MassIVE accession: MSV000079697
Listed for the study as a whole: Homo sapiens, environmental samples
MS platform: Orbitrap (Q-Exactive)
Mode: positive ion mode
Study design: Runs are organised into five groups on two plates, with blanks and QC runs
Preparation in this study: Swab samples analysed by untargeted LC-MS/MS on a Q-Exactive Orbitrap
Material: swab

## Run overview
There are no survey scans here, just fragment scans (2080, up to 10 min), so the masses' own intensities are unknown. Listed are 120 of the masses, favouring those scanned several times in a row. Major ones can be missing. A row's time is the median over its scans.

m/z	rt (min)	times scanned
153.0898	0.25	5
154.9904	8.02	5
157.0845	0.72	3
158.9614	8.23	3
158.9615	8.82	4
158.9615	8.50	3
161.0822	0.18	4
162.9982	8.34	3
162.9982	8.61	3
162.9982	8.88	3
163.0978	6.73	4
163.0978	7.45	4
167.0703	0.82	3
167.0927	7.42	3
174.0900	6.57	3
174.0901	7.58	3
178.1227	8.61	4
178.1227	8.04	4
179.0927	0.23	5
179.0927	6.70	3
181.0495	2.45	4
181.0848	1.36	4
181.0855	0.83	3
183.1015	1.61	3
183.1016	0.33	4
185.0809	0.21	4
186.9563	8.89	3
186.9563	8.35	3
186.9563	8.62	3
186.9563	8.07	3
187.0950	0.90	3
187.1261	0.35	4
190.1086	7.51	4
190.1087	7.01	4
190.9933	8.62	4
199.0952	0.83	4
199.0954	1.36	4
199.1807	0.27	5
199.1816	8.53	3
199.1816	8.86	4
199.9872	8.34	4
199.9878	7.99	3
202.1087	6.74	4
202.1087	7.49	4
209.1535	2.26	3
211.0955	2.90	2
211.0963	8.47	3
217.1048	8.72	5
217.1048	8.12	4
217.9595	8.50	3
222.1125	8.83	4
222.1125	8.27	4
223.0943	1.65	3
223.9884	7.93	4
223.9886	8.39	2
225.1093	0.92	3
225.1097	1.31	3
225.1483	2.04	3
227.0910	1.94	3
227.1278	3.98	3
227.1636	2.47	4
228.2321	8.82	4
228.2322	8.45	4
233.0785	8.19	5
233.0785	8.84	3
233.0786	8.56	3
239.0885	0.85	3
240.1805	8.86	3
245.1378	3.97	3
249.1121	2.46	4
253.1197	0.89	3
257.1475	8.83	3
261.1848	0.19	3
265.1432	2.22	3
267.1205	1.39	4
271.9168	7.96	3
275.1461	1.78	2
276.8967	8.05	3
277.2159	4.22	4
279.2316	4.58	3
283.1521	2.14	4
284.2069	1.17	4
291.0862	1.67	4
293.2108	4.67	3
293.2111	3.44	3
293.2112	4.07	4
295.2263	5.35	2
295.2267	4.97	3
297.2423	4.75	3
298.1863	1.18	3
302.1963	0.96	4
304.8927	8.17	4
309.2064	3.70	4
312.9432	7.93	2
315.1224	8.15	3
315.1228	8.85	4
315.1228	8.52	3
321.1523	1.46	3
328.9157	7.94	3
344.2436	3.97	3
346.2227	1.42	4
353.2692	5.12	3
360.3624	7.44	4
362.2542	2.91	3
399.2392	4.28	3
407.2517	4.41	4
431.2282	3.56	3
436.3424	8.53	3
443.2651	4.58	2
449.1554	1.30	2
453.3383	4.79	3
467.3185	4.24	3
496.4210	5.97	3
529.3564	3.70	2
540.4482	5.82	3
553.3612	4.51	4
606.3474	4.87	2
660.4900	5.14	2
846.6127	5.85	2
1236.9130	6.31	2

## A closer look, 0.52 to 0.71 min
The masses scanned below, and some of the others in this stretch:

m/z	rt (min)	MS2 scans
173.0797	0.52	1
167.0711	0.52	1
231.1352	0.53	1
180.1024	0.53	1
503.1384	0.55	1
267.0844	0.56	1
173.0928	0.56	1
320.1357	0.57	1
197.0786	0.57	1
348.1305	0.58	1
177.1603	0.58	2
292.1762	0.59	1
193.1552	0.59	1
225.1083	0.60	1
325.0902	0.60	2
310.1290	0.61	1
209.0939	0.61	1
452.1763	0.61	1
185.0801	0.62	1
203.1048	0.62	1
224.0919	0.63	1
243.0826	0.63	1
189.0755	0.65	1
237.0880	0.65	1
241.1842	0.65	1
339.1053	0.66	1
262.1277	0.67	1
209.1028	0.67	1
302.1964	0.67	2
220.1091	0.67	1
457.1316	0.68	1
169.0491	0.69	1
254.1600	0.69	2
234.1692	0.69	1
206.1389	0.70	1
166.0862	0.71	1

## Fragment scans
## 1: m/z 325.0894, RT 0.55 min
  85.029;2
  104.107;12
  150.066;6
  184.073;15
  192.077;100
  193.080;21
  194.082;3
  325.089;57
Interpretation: Ion formula probably C13H18NaO8+.

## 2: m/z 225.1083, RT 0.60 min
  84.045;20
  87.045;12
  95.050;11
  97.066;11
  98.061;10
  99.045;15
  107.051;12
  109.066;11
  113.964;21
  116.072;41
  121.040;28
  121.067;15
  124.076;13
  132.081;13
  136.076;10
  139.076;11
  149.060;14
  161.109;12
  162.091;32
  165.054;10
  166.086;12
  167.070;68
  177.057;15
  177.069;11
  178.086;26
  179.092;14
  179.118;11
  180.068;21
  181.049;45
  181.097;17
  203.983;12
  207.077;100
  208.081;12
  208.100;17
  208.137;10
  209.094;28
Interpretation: Small ions: 99.045 C5H7O2+, 87.045 C4H7O2+. No formula scored well. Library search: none.

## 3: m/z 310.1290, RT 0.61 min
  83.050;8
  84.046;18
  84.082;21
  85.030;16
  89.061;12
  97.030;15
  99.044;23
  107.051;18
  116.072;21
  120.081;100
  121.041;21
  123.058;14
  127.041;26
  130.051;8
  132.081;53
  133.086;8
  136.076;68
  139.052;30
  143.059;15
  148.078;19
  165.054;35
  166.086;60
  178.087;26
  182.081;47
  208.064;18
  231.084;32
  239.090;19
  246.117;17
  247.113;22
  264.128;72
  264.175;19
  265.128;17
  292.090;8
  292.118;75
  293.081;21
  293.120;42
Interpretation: Mass differences fit C5H8O4 to 178.087, C8H13NO5 to 107.051. Small ions: 136.076 C8H10NO+, 132.081 C9H10N+, 120.081 C8H10N+, 99.044 C5H7O2+. Commonly read as 136.076 (tyrosine immonium), 120.081 (phenylalanine immonium), though other structures fit. No formula scored well. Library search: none.

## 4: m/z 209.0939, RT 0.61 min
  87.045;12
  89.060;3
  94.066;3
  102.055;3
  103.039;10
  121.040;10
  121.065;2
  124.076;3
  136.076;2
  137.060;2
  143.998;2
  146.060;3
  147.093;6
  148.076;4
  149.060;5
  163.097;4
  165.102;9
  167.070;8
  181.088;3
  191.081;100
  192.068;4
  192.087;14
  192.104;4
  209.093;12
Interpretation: Probably not a sample metabolite as such: calcium adduct ion, CaC7H18N2ONa+.

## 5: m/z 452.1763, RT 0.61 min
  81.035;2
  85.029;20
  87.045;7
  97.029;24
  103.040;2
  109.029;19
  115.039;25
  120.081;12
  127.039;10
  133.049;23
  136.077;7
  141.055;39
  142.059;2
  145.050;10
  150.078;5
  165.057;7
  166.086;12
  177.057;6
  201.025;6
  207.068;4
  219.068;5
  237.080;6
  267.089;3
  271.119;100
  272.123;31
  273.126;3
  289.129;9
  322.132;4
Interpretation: Ion C18H30NO12+, likely [M+NH4]+ of C18H26O12; structure open.
Peak formulas, by exact mass: 289.129 C13H21O7+ loss of C5H9NO5; 271.119 C13H19O6+ loss of C5H11NO6; 166.086 C9H12NO2+; 145.050 C6H9O4+; 141.055 C7H9O3+; 133.049 C5H9O4+; 127.039 C6H7O3+; 115.039 C5H7O3+; 109.029 C6H5O2+; 97.029 C5H5O2+; 85.029 C4H5O2+

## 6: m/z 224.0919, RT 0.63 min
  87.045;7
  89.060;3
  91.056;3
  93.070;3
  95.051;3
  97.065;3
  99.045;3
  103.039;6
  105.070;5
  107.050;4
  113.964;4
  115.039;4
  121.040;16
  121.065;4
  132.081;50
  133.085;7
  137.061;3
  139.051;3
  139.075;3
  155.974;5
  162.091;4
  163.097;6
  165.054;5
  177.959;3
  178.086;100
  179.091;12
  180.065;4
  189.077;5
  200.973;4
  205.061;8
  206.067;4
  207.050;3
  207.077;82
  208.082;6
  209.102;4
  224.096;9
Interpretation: Ion C11H14NO4+, likely [M+H]+ of C11H13NO4; structure open. Likely class: Carboxylic acids and derivatives.
Ranked candidates for C11H13NO4 [M+H]+: 2-(carboxymethylamino)-3-phenylpropanoic acid, O=C(O)CNC(Cc1ccccc1)C(=O)O 11%; none of these 89%
Peak formulas, by exact mass: 180.065 C9H10NO3+ loss of C2H4O; 178.086 C10H12NO2+ loss of CH2O2; 162.091 C10H12NO+ loss of CH2O3; 132.081 C9H10N+ loss of C2H4O4; 121.065 C8H9O+ loss of C3H5NO3; 105.070 C8H9+ loss of C3H5NO4; 103.039 C4H7O3+ loss of C7H7NO; 87.045 C4H7O2+ loss of C7H7NO2

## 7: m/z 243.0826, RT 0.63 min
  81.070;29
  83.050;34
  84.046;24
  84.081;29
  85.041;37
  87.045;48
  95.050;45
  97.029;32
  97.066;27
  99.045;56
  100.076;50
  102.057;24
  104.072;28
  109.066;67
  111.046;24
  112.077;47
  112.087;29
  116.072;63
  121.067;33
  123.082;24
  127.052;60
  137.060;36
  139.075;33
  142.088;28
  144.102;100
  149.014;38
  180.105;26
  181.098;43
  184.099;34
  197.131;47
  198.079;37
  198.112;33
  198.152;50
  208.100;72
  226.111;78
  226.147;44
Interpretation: Small ions: 99.045 C5H7O2+, 87.045 C4H7O2+, 81.070 C6H9+. No formula scored well. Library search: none.

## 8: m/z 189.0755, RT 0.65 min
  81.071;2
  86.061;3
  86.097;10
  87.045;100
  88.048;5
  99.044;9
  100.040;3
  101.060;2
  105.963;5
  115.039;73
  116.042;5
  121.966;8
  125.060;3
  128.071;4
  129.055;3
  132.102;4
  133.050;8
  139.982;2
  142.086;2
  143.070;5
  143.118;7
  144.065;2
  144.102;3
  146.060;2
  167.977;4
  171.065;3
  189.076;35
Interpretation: Ion formula C8H13O5+; adduct and structure open.
Peak formulas, by exact mass: 189.076 precursor; 143.070 C7H11O3+ loss of CH2O2; 133.050 C5H9O4+ loss of C3H4O; 115.039 C5H7O3+ loss of C3H6O2; 99.044 C5H7O2+ loss of C3H6O3; 87.045 C4H7O2+ loss of C4H6O3

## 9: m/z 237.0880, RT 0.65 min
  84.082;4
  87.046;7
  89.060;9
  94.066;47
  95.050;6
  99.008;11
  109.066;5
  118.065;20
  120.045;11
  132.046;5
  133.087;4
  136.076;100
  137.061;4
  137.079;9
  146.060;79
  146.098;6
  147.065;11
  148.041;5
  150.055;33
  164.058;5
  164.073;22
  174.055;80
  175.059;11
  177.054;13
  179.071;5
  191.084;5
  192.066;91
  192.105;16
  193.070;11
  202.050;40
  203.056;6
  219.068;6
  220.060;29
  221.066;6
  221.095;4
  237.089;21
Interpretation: Probably not a sample metabolite as such: calcium adduct ion, CaC7H19NO5+.

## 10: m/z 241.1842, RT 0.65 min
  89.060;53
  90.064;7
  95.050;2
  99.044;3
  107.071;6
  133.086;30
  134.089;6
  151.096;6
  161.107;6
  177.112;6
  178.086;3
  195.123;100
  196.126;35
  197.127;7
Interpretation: [M+NH4]+ of C10H22O5, probably 3,6,9,12-Tetraoxatetradecan-1-ol, CCOCCOCCOCCOCCO. Likely class: Organooxygen compounds. What was isolated is the M+1 isotope of that ion.

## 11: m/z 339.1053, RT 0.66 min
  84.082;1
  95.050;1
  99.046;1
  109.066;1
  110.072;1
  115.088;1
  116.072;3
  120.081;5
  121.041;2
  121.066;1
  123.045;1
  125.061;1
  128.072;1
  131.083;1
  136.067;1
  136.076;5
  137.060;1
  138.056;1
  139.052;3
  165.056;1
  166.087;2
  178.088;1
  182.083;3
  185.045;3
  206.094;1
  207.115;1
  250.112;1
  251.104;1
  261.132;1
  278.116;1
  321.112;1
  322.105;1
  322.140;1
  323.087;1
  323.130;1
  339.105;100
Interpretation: Small ions: 137.060 C8H9O2+, 136.076 C8H10NO+, 120.081 C8H10N+. Commonly read as 136.076 (tyrosine immonium), 120.081 (phenylalanine immonium), though other structures fit. No formula scored well. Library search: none.

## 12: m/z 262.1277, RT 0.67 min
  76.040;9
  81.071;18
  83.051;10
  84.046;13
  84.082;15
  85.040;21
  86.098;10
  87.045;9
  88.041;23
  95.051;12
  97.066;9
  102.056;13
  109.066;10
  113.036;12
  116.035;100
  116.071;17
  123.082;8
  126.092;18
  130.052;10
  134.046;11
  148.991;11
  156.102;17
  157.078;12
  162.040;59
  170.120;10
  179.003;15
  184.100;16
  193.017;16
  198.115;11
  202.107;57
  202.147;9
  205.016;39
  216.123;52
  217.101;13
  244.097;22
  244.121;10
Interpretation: Mass differences fit CH2O2 to 216.123, C2H4O2 to 202.107, C6H10O4 to 116.071. Small ions: 156.102 C8H14NO2+, 126.092 C7H12NO+, 116.071 C5H10NO2+, 116.035 C4H6NO3+, 85.040 C3H5N2O+, 81.071 C6H9+. No formula scored well. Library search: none.

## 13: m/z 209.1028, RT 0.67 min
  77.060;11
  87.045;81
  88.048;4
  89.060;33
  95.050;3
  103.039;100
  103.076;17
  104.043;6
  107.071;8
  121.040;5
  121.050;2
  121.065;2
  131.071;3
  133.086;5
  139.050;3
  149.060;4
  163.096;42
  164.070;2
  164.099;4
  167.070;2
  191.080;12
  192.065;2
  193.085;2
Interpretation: Ion formula C8H17O6+; adduct and structure open.
Peak formulas, by exact mass: 163.096 C7H15O4+ loss of CH2O2; 107.071 C4H11O3+ loss of C4H6O3; 103.076 C5H11O2+ loss of C3H6O4; 103.039 C4H7O3+ loss of C4H10O3; 89.060 C4H9O2+ loss of C4H8O4; 87.045 C4H7O2+ loss of C4H10O4; 77.060 C3H9O2+ loss of C5H8O4

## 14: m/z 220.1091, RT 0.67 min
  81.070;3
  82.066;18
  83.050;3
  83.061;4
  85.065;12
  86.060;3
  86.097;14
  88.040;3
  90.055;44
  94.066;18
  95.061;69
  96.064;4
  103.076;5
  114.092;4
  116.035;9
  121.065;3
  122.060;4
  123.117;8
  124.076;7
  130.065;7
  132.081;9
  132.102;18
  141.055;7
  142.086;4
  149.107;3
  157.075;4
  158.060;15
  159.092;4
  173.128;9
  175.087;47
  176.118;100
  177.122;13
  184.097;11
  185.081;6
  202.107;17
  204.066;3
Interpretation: Ion C11H14N3O2+, likely [M+H]+ of C11H13N3O2; structure open.
Peak formulas, by exact mass: 176.118 C10H14N3+ loss of CO2; 175.087 C10H11N2O+ loss of CH3NO; 158.060 C10H8NO+ loss of CH6N2O; 142.086 C7H12NO2+ loss of C4H2N2; 132.081 C9H10N+ loss of C2H4N2O2; 130.065 C9H8N+ loss of C2H6N2O2; 124.076 C7H10NO+ loss of C4H4N2O; 122.060 C7H8NO+ loss of C4H6N2O; 103.076 C5H11O2+ loss of C6H3N3; 95.061 C5H7N2+ loss of C6H7NO2; 94.066 C6H8N+ loss of C5H6N2O2; 90.055 C3H8NO2+ loss of C8H6N2; 85.065 C5H9O+ loss of C6H5N3O; 82.066 C5H8N+ loss of C6H6N2O2

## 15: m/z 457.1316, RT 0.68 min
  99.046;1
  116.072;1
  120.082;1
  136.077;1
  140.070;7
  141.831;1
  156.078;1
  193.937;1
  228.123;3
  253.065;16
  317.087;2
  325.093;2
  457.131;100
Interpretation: Comes out with scan 5, and the two masses fit one molecule, C18H26O12, as [M+NH4]+ there and [M+Na]+ here. So this ion is probably C18H26NaO12+.

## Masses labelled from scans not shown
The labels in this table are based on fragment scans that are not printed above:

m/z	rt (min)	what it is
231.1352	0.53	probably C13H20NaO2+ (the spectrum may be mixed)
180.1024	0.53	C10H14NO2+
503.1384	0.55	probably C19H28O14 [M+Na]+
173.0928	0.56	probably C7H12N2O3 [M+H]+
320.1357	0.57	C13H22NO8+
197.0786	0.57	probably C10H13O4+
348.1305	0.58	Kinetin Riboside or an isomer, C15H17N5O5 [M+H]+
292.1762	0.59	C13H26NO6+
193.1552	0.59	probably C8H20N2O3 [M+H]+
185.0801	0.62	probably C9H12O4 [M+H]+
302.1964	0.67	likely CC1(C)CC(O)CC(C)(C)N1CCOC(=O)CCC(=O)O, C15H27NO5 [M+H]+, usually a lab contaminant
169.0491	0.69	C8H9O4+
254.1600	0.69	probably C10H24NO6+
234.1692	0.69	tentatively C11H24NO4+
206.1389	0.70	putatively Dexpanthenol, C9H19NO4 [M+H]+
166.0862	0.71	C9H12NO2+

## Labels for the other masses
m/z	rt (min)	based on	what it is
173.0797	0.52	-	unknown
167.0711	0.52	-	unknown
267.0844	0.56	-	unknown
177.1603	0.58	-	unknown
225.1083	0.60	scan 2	unknown
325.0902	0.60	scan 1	tentatively C13H18NaO8+
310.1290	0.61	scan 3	unknown
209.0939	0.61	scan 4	probably a calcium adduct ion
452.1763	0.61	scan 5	probably C18H26O12 [M+NH4]+
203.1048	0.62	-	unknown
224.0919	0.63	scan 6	probably C11H13NO4 [M+H]+
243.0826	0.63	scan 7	unknown
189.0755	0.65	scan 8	C8H13O5+
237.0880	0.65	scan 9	probably a calcium adduct ion
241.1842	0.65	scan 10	perhaps an isotope peak of C10H26NO5+
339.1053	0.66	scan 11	unknown
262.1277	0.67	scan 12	unknown
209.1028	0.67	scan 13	C8H17O6+
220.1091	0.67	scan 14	probably C11H13N3O2 [M+H]+
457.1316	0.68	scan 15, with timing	probably [M+Na]+ of the molecule that gives 452.1763 (C18H26O12)

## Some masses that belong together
- At 0.61 min, 2 masses probably come from one molecule, C18H26O12: 452.1763 [M+NH4]+ and 457.1316 [M+Na]+.